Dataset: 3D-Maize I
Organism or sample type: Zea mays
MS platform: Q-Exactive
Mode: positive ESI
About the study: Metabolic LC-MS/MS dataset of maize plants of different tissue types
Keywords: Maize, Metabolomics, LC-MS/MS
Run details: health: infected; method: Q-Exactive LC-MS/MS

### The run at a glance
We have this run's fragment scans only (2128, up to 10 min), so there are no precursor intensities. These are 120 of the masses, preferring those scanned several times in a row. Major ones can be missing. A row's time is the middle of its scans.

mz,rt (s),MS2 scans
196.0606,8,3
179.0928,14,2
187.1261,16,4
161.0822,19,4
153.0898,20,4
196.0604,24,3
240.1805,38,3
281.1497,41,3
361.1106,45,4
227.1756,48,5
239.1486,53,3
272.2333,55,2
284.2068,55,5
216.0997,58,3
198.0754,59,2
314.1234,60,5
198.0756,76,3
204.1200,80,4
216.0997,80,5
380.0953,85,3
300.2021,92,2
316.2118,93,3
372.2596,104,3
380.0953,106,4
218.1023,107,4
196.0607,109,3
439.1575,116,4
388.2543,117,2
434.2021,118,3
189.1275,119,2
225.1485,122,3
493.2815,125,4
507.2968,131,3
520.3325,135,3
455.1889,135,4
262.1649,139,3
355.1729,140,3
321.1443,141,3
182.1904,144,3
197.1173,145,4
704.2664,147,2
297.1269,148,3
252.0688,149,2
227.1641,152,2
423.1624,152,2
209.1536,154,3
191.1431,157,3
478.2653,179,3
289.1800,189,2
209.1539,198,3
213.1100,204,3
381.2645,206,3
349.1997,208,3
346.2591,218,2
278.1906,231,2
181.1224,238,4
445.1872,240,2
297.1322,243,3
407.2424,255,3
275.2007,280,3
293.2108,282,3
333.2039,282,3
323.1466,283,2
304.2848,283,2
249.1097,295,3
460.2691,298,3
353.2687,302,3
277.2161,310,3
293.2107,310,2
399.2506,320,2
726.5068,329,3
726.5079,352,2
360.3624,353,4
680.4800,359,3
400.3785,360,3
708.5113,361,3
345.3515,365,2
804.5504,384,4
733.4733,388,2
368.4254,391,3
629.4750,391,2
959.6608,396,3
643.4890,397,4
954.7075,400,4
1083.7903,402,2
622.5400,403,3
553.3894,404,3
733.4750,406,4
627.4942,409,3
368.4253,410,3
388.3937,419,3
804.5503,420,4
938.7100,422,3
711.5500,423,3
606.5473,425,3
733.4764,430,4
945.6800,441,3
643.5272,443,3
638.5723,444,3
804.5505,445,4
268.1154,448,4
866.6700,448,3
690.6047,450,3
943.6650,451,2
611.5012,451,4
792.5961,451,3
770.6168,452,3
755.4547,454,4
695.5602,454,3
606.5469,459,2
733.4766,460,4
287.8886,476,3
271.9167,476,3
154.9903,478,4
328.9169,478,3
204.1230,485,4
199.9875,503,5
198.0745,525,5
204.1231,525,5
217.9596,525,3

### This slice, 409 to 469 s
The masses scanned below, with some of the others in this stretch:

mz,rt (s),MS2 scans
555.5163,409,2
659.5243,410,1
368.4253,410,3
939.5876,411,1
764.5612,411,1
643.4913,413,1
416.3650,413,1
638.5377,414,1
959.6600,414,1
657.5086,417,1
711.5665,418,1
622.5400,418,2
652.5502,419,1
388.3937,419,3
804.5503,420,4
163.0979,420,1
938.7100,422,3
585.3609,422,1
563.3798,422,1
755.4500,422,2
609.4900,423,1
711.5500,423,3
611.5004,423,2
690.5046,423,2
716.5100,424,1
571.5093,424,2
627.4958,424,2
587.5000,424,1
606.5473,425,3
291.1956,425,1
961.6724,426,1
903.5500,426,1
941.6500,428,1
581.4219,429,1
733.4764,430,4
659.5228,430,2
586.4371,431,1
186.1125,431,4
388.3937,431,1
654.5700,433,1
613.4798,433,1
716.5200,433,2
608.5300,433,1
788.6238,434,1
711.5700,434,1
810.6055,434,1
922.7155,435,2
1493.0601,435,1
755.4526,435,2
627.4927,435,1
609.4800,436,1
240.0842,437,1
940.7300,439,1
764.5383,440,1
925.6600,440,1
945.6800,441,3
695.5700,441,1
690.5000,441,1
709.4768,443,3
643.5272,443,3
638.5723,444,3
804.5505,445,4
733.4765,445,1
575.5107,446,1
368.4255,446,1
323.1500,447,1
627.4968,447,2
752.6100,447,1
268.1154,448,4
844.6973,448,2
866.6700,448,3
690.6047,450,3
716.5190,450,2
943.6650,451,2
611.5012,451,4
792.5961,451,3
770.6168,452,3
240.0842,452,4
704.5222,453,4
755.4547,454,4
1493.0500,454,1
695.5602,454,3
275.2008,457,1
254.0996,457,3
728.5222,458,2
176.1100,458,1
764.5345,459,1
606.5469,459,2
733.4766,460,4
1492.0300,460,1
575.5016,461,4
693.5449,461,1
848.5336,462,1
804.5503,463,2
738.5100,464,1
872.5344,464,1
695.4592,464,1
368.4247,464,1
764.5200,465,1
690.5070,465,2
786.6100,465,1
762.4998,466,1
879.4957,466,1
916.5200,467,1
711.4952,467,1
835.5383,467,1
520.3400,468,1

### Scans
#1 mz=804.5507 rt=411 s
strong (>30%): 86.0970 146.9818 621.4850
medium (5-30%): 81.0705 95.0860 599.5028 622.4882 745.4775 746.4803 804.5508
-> A weak lead: PC 36:4, C44H80NO8P, [M+Na]+.
Peak assignments: 804.5508 C44H80NNaO8P+ (precursor) | 745.4775 C41H71NaO8P+ loss of C3H9N | 146.9818 C2H5NaO4P+ | 95.0860 C7H11+ | 86.0970 C5H12N+ | 81.0705 C6H9+

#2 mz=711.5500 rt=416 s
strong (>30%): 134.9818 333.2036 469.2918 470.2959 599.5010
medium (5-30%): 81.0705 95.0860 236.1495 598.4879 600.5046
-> Fragments with one fitting formula: 95.0860 C7H11+, 81.0705 C6H9+. No confident formula. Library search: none.

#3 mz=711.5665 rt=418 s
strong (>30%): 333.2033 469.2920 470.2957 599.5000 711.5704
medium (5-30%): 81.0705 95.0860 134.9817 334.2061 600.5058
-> Fragments with one fitting formula: 95.0860 C7H11+, 81.0705 C6H9+. No confident formula. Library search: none.

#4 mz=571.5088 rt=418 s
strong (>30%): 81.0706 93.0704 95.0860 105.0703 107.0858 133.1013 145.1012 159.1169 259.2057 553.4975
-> C38H67O3+ fits the precursor's mass; [M+H]+ of C38H66O3. Structure not assigned.
Peak assignments: 553.4975 C38H65O2+ loss of H2O | 259.2057 C18H27O+ | 159.1169 C12H15+ | 145.1012 C11H13+ | 133.1013 C10H13+ | 107.0858 C8H11+ | 105.0703 C8H9+ | 95.0860 C7H11+ | 93.0704 C7H9+ | 81.0706 C6H9+

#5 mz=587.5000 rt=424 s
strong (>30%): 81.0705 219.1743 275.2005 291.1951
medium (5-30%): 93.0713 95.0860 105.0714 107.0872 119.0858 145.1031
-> Tentative composition C36H68NaO4+.
Peak assignments: 219.1743 C15H23O+ | 119.0858 C9H11+ | 95.0860 C7H11+ | 81.0705 C6H9+

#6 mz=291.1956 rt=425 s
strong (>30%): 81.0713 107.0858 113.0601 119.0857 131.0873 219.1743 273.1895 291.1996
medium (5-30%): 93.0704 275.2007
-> Fragments with one fitting formula: 119.0857 C9H11+, 113.0601 C6H9O2+, 107.0858 C8H11+, 93.0704 C7H9+. No confident formula. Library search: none.

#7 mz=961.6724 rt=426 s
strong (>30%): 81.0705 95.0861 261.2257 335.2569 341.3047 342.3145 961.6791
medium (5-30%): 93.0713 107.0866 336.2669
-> Fragments with one fitting formula: 107.0866 C8H11+, 95.0861 C7H11+, 81.0705 C6H9+. No confident formula. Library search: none.

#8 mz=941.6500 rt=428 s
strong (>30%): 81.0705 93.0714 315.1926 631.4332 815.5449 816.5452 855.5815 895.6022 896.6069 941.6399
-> Fragments with one fitting formula: 81.0705 C6H9+. No confident formula. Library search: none.

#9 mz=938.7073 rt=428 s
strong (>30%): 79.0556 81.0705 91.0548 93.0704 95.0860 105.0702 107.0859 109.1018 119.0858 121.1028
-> Fragments with one fitting formula: 119.0858 C9H11+, 109.1018 C8H13+, 107.0859 C8H11+, 105.0702 C8H9+, 95.0860 C7H11+, 93.0704 C7H9+, 91.0548 C7H7+, 81.0705 C6H9+. Often a marker: 91.0548 (benzyl or tropylium); isomers are possible. No confident formula. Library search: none.

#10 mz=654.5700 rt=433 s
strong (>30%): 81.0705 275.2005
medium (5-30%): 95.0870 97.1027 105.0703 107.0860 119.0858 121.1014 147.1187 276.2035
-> Fragments with one fitting formula: 121.1014 C9H13+, 119.0858 C9H11+, 107.0860 C8H11+, 105.0703 C8H9+, 81.0705 C6H9+. No confident formula. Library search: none.

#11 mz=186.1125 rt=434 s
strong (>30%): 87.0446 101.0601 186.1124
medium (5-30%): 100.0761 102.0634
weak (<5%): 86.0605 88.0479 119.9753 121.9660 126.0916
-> Composition C9H16NO3+; not identified further.
Peak assignments: 186.1124 C9H16NO3+ (precursor) | 101.0601 C5H9O2+ loss of C4H7NO | 100.0761 C5H10NO+ loss of C4H6O2 | 87.0446 C4H7O2+ loss of C5H9NO

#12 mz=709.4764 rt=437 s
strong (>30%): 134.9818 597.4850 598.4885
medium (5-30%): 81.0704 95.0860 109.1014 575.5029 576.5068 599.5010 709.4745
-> Ion C38H71NaO8P+, likely [M+Na]+ of C38H71O8P; structure open.
Peak assignments: 709.4745 C38H71NaO8P+ (precursor) | 599.5010 C37H68NaO4+ | 134.9818 CH5NaO4P+ | 109.1014 C8H13+ | 95.0860 C7H11+ | 81.0704 C6H9+

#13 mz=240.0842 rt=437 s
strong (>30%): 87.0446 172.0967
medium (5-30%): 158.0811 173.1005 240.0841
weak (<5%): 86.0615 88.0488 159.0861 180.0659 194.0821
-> Ion C9H15NNaO5+, likely [M+Na]+ of C9H15NO5; structure open. Another ion of the same compound would help confirm this.
Peak assignments: 240.0841 C9H15NNaO5+ (precursor) | 172.0967 C8H14NO3+ loss of CHNaO2 | 158.0811 C7H12NO3+ loss of C2H3NaO2 | 87.0446 C4H7O2+

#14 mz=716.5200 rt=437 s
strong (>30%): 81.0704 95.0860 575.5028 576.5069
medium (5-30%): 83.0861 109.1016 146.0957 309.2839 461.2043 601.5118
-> Composition C39H75NO8P+; not identified further. Class: Glycerophospholipids.
Peak assignments: 575.5028 C37H67O4+ | 109.1016 C8H13+ | 95.0860 C7H11+ | 83.0861 C6H11+ | 81.0704 C6H9+

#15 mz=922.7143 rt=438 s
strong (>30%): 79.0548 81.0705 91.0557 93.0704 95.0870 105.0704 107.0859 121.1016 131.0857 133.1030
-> Fragments with one fitting formula: 131.0857 C10H11+, 121.1016 C9H13+, 107.0859 C8H11+, 105.0704 C8H9+, 93.0704 C7H9+, 81.0705 C6H9+, 79.0548 C6H7+. No confident formula. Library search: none.

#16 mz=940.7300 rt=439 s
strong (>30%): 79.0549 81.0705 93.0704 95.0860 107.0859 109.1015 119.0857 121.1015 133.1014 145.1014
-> Fragments with one fitting formula: 145.1014 C11H13+, 133.1014 C10H13+, 121.1015 C9H13+, 119.0857 C9H11+, 109.1015 C8H13+, 107.0859 C8H11+, 95.0860 C7H11+, 93.0704 C7H9+, 81.0705 C6H9+, 79.0549 C6H7+. No confident formula. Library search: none.

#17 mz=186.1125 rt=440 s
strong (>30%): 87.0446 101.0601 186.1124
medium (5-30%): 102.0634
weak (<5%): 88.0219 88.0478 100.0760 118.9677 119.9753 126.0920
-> Composition C9H16NO3+; not identified further.
Peak assignments: 186.1124 C9H16NO3+ (precursor) | 101.0601 C5H9O2+ loss of C4H7NO | 100.0760 C5H10NO+ loss of C4H6O2 | 87.0446 C4H7O2+ loss of C5H9NO

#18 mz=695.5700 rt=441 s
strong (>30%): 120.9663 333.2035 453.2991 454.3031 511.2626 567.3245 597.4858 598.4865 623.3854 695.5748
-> Tentative formulas, best first: C37H80N2O7P+, score 0.13. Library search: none.

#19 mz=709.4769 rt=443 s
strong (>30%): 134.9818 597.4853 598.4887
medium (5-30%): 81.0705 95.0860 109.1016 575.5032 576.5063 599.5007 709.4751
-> Ion C38H71NaO8P+, likely [M+Na]+ of C38H71O8P; structure open. Class: Glycerophospholipids.
Peak assignments: 709.4751 C38H71NaO8P+ (precursor) | 599.5007 C37H68NaO4+ | 134.9818 CH5NaO4P+ | 109.1016 C8H13+ | 95.0860 C7H11+ | 81.0705 C6H9+

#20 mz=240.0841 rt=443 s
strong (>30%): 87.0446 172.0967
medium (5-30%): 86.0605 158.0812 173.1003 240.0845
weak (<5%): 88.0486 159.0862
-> Ion C9H15NNaO5+, likely [M+Na]+ of C9H15NO5; structure open. Another ion of the same compound would help confirm this.
Peak assignments: 240.0845 C9H15NNaO5+ (precursor) | 172.0967 C8H14NO3+ loss of CHNaO2 | 158.0812 C7H12NO3+ loss of C2H3NaO2 | 87.0446 C4H7O2+ | 86.0605 C4H8NO+

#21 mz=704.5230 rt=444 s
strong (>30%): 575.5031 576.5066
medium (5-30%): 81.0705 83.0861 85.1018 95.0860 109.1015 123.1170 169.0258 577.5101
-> Composition C38H75NO8P+; not identified further.
Peak assignments: 575.5031 C37H67O4+ | 169.0258 C4H10O5P+ | 123.1170 C9H15+ | 109.1015 C8H13+ | 95.0860 C7H11+ | 85.1018 C6H13+ | 83.0861 C6H11+ | 81.0705 C6H9+

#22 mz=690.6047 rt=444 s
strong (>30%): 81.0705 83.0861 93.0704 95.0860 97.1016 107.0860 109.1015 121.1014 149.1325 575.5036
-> Tentative composition C43H80NO5+.
Peak assignments: 575.5036 C37H67O4+ | 149.1325 C11H17+ | 121.1014 C9H13+ | 109.1015 C8H13+ | 107.0860 C8H11+ | 97.1016 C7H13+ | 95.0860 C7H11+ | 93.0704 C7H9+ | 83.0861 C6H11+ | 81.0705 C6H9+

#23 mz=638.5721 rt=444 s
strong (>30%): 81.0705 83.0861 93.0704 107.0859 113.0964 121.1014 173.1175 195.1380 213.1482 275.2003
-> Formula only (level 4): C39H72O5, [M+NH4]+.
Peak assignments: 275.2003 C18H27O2+ | 213.1482 C12H21O3+ | 195.1380 C12H19O2+ | 173.1175 C9H17O3+ | 121.1014 C9H13+ | 113.0964 C7H13O+ | 107.0859 C8H11+ | 93.0704 C7H9+ | 83.0861 C6H11+ | 81.0705 C6H9+

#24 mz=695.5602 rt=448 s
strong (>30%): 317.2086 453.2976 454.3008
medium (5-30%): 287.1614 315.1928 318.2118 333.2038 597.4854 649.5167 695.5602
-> Tentative composition C43H76NaO5+.
Peak assignments: 695.5602 C43H76NaO5+ (precursor) | 649.5167 C41H70NaO4+ loss of C2H6O | 597.4854 C37H66NaO4+ loss of C6H10O | 453.2976 C27H42NaO4+ | 333.2038 C18H30NaO4+ | 317.2086 C18H30NaO3+ | 315.1928 C18H28NaO3+ | 287.1614 C16H24NaO3+

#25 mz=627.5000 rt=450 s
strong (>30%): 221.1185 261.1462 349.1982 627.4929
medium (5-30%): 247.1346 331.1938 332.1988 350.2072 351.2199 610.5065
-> No confident formula. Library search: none.

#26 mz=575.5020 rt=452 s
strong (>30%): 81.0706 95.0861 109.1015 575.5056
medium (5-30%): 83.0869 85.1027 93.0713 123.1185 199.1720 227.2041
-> Tentative formulas, best first: C37H67O4+, score 0.56. Top candidate: [M+H]+ of C37H66O4. If C37H67O4+: assigned ions: 109.1015 C8H13+, 95.0861 C7H11+, 81.0706 C6H9+. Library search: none.

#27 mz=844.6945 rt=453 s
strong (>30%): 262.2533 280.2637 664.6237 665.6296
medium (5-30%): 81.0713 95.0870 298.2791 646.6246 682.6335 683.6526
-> No confident formula. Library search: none.

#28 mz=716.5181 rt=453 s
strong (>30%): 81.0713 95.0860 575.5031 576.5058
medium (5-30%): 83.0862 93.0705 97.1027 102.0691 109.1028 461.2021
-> Ion C39H75NO8P+, likely [M+H]+ of C39H74NO8P; structure open. Class: Glycerophospholipids.
Peak assignments: 575.5031 C37H67O4+ | 95.0860 C7H11+ | 93.0705 C7H9+ | 83.0862 C6H11+

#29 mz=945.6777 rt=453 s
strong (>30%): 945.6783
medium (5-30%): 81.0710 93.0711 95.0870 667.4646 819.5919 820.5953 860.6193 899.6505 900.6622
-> Losses from the precursor: CH3NO to 900.6622. Fragments with one fitting formula: 81.0710 C6H9+. No confident formula. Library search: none.

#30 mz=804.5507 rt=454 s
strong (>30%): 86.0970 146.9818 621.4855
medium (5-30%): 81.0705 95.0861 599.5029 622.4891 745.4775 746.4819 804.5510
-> A weak lead: PC 36:4, C44H80NO8P, [M+Na]+.
Peak assignments: 804.5510 C44H80NNaO8P+ (precursor) | 745.4775 C41H71NaO8P+ loss of C3H9N | 146.9818 C2H5NaO4P+ | 95.0861 C7H11+ | 86.0970 C5H12N+ | 81.0705 C6H9+

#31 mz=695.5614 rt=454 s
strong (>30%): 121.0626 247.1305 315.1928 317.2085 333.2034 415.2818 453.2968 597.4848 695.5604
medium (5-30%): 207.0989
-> Tentative composition C43H76NaO5+.
Peak assignments: 695.5604 C43H76NaO5+ (precursor) | 597.4848 C37H66NaO4+ loss of C6H10O | 453.2968 C27H42NaO4+ | 415.2818 C24H40NaO4+ | 333.2034 C18H30NaO4+ | 317.2085 C18H30NaO3+ | 315.1928 C18H28NaO3+ | 247.1305 C13H20NaO3+ | 207.0989 C10H16NaO3+ | 121.0626 C6H10NaO+

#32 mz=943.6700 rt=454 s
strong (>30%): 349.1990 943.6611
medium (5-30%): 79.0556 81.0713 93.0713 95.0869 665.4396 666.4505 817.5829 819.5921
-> No confident formula. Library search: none.

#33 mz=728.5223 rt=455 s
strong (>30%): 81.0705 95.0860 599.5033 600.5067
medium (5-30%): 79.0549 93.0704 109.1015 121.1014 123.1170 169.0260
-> [M+NH4]+ of C40H71O8P; probably CCCCCC=CCC=CCCCCCCCC(=O)OCC(COP(=O)(O)OC)OC(=O)CCCCCCCC=CCC=CCCCCC or a near isomer.
Peak assignments: 599.5033 C39H67O4+ | 169.0260 C4H10O5P+ | 123.1170 C9H15+ | 121.1014 C9H13+ | 109.1015 C8H13+ | 95.0860 C7H11+ | 93.0704 C7H9+ | 81.0705 C6H9+ | 79.0549 C6H7+

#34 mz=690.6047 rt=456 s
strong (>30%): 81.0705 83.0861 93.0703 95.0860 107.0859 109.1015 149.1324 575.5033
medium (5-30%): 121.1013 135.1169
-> Tentative composition C43H80NO5+.
Peak assignments: 575.5033 C37H67O4+ | 149.1324 C11H17+ | 135.1169 C10H15+ | 121.1013 C9H13+ | 109.1015 C8H13+ | 107.0859 C8H11+ | 95.0860 C7H11+ | 93.0703 C7H9+ | 83.0861 C6H11+ | 81.0705 C6H9+

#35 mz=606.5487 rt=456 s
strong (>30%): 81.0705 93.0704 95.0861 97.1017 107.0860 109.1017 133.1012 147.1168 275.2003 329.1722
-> Fragments with one fitting formula: 147.1168 C11H15+, 133.1012 C10H13+, 109.1017 C8H13+, 107.0860 C8H11+, 97.1017 C7H13+, 95.0861 C7H11+, 93.0704 C7H9+, 81.0705 C6H9+. No confident formula. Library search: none.

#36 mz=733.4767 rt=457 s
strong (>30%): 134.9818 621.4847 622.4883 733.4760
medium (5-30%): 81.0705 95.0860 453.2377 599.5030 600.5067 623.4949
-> Tentatively CCCCCC=CCC=CCCCCCCCC(=O)OCC(COP(=O)(O)OC)OC(=O)CCCCCCCC=CCC=CCCCCC or a related isomer (C40H71O8P, [M+Na]+). This scan alone may not settle the call.
Peak assignments: 733.4760 C40H71NaO8P+ (precursor) | 453.2377 C22H39NaO6P+ | 134.9818 CH5NaO4P+ | 95.0860 C7H11+ | 81.0705 C6H9+

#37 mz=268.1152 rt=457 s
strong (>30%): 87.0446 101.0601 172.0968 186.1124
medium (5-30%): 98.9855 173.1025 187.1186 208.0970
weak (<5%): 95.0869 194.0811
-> Ion C11H19NNaO5+, likely [M+Na]+ of C11H19NO5; structure open. Another ion of the same compound would help confirm this.
Peak assignments: 208.0970 C11H14NO3+ | 194.0811 C10H12NO3+ | 186.1124 C9H16NO3+ loss of C2H3NaO2 | 172.0968 C8H14NO3+ loss of C3H5NaO2 | 101.0601 C5H9O2+ | 87.0446 C4H7O2+

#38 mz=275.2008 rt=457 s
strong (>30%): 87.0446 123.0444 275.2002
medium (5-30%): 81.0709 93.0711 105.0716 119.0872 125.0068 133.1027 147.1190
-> Tentative composition C18H27O2+. Another ion of the same compound would help confirm this.
Peak assignments: 275.2002 C18H27O2+ (precursor) | 123.0444 C7H7O2+ | 93.0711 C7H9+ | 87.0446 C4H7O2+ | 81.0709 C6H9+

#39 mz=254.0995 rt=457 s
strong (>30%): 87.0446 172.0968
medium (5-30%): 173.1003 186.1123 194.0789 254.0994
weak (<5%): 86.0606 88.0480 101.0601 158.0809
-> Tentatively 2-[acetyl(2-acetyloxyethyl)amino]ethyl acetate, CC(=O)OCCN(CCOC(C)=O)C(C)=O (C10H17NO5, [M+Na]+). Class: Carboxylic acids and derivatives.
Peak assignments: 254.0994 C10H17NNaO5+ (precursor) | 194.0789 C8H13NNaO3+ loss of C2H4O2 | 186.1123 C9H16NO3+ loss of CHNaO2 | 172.0968 C8H14NO3+ loss of C2H3NaO2 | 101.0601 C5H9O2+ | 87.0446 C4H7O2+
Structure candidates for C10H17NO5 [M+Na]+, most likely first: 0.65 2-[acetyl(2-acetyloxyethyl)amino]ethyl acetate, CC(=O)OCCN(CCOC(C)=O)C(C)=O | 0.35 not listed

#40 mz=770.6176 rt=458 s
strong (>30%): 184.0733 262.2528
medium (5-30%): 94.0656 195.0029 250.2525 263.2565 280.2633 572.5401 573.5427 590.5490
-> Fragments with one fitting formula: 94.0656 C6H8N+. No confident formula. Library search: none.

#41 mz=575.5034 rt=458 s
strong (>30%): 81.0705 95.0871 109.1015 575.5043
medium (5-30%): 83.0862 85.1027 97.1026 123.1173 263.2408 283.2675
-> Tentative composition C37H67O4+. This spectrum alone may not be enough to confirm it.
Peak assignments: 575.5043 C37H67O4+ (precursor) | 123.1173 C9H15+ | 109.1015 C8H13+ | 83.0862 C6H11+ | 81.0705 C6H9+

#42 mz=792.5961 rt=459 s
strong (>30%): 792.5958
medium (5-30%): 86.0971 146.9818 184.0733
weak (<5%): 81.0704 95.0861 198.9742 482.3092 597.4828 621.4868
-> Fragments with one fitting formula: 95.0861 C7H11+, 86.0971 C5H12N+, 81.0704 C6H9+. No confident formula. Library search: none.

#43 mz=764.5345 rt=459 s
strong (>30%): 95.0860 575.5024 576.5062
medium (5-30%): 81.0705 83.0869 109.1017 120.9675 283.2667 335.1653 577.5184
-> Fragments with one fitting formula: 109.1017 C8H13+, 95.0860 C7H11+, 81.0705 C6H9+. No confident formula. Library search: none.

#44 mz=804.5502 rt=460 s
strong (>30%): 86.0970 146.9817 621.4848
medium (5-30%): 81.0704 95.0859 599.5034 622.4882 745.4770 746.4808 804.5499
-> Composition C44H80NNaO8P+; not identified further. Class: Glycerophospholipids.
Peak assignments: 804.5499 C44H80NNaO8P+ (precursor) | 745.4770 C41H71NaO8P+ loss of C3H9N | 146.9817 C2H5NaO4P+ | 95.0859 C7H11+ | 86.0970 C5H12N+ | 81.0704 C6H9+

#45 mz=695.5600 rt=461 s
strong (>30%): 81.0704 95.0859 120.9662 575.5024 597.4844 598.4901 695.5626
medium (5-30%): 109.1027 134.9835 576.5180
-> Tentative composition C43H76NaO5+.
Peak assignments: 695.5626 C43H76NaO5+ (precursor) | 597.4844 C37H66NaO4+ loss of C6H10O | 95.0859 C7H11+ | 81.0704 C6H9+

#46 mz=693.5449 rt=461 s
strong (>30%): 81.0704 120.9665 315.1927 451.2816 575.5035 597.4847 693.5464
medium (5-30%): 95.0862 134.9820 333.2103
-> Fragments with one fitting formula: 95.0862 C7H11+, 81.0704 C6H9+. No confident formula. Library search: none.

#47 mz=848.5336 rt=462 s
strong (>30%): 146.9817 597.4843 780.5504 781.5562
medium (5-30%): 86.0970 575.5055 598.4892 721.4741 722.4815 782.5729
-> Fragments with one fitting formula: 86.0970 C5H12N+. No confident formula. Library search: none.

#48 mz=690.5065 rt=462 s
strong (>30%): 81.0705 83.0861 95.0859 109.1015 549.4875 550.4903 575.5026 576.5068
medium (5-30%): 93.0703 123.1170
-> Fragments are those of a phosphatidylethanolamine. Mass fits PE 32:1, C37H72NO8P, as [M+H]+.
Peak assignments: 549.4875 C35H65O4+ | 123.1170 C9H15+ | 109.1015 C8H13+ | 95.0859 C7H11+ | 93.0703 C7H9+ | 83.0861 C6H11+ | 81.0705 C6H9+

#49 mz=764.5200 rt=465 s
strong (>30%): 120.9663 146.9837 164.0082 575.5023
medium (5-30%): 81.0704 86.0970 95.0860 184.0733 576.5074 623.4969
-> Composition C41H76NNaO8P+; not identified further.
Peak assignments: 164.0082 C2H8NNaO4P+ | 146.9837 C4H4O4P+ | 95.0860 C7H11+ | 86.0970 C5H12N+ | 81.0704 C6H9+

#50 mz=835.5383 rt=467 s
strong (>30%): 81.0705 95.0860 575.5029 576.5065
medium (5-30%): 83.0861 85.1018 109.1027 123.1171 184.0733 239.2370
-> Ion C43H80O13P+, likely [M+H]+ of C43H79O13P; structure open. Class: Glycerophospholipids.
Peak assignments: 575.5029 C37H67O4+ | 239.2370 C16H31O+ | 123.1171 C9H15+ | 95.0860 C7H11+ | 85.1018 C6H13+ | 83.0861 C6H11+ | 81.0705 C6H9+

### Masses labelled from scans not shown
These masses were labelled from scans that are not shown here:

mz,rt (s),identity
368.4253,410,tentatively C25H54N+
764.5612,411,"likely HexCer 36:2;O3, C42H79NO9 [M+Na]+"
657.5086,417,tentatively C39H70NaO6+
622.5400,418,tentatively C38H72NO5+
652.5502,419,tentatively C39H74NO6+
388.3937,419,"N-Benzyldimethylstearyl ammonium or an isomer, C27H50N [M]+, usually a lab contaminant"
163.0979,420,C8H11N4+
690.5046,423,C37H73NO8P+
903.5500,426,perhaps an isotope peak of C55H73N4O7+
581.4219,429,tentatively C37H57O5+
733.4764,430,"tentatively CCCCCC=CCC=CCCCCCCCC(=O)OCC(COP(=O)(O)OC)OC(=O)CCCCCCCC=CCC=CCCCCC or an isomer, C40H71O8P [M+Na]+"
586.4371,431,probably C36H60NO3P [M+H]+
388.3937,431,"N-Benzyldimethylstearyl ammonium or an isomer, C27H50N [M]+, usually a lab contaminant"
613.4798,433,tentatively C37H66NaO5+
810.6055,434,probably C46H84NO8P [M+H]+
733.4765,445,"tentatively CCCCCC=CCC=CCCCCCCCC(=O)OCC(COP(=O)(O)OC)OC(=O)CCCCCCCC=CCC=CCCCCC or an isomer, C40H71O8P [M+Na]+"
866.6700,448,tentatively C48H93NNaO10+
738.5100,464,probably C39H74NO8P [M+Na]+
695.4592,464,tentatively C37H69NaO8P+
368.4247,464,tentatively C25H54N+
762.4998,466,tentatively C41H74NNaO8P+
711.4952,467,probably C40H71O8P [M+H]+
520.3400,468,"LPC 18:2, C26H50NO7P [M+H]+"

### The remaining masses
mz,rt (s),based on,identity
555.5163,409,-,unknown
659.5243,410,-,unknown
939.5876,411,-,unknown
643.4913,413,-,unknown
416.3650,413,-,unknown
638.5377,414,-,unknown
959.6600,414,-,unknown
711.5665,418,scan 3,unknown
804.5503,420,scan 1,"tentatively PC 36:4, C44H80NO8P [M+Na]+"
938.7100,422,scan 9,unknown
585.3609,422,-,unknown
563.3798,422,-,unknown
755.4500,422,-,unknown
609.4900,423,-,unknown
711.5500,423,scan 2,unknown
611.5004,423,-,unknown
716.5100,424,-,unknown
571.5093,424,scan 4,probably C38H66O3 [M+H]+
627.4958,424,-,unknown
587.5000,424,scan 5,tentatively C36H68NaO4+
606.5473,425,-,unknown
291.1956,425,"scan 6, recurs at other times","unknown (perhaps background, or a peak's tail)"
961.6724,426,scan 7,unknown
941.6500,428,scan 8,unknown
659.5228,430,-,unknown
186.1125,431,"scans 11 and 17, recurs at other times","C9H16NO3+ (perhaps background, or a peak's tail)"
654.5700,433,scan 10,unknown
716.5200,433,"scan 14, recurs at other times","C39H75NO8P+ (perhaps background, or a peak's tail)"
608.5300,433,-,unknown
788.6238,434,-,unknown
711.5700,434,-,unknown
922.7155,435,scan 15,unknown
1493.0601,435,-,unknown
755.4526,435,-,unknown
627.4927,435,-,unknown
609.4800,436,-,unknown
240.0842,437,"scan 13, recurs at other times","probably C9H15NO5 [M+Na]+ (perhaps background, or a peak's tail)"
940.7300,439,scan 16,unknown
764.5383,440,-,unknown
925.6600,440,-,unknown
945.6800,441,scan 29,unknown
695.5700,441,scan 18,unknown
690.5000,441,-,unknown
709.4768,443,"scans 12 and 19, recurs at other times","probably C38H71O8P [M+Na]+ (perhaps background, or a peak's tail)"
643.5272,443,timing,probably [M+Na]+ of the molecule that gives 638.5723 (C39H72O5)
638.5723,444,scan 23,probably C39H72O5 [M+NH4]+
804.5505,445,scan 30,"tentatively PC 36:4, C44H80NO8P [M+Na]+"
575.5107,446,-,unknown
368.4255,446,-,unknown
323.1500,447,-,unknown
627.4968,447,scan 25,unknown
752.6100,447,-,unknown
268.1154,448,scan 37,probably C11H19NO5 [M+Na]+
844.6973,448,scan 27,unknown
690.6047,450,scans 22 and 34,tentatively C43H80NO5+
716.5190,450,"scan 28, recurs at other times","probably C39H74NO8P [M+H]+ (perhaps background, or a peak's tail)"
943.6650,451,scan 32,unknown
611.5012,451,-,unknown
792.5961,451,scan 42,unknown
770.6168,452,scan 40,unknown
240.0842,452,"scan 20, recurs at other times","probably C9H15NO5 [M+Na]+ (perhaps background, or a peak's tail)"
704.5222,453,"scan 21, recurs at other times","C38H75NO8P+ (perhaps background, or a peak's tail)"
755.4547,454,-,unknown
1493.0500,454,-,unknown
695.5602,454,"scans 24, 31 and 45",tentatively C43H76NaO5+
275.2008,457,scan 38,tentatively C18H27O2+
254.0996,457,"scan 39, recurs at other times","tentatively 2-[acetyl(2-acetyloxyethyl)amino]ethyl acetate, C10H17NO5 [M+Na]+, usually a lab contaminant (perhaps background, or a peak's tail)"
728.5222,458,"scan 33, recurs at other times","likely CCCCCC=CCC=CCCCCCCCC(=O)OCC(COP(=O)(O)OC)OC(=O)CCCCCCCC=CCC=CCCCCC or an isomer, C40H71O8P [M+NH4]+ (perhaps background, or a peak's tail)"
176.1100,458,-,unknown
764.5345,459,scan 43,unknown
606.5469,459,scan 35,unknown
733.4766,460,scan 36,"tentatively CCCCCC=CCC=CCCCCCCCC(=O)OCC(COP(=O)(O)OC)OC(=O)CCCCCCCC=CCC=CCCCCC or an isomer, C40H71O8P [M+Na]+"
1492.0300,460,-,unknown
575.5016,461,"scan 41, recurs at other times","tentatively C37H67O4+ (perhaps background, or a peak's tail)"
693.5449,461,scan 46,unknown
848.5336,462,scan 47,unknown
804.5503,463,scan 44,C44H80NNaO8P+
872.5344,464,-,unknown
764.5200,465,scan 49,C41H76NNaO8P+
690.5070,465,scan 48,"PE 32:1, C37H72NO8P [M+H]+"
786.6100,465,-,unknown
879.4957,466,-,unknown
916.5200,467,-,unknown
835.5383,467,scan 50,probably C43H79O13P [M+H]+

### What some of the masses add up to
- At 444 s, 2 masses probably come from one molecule, C39H72O5: 638.5723 [M+NH4]+ and 643.5272 [M+Na]+.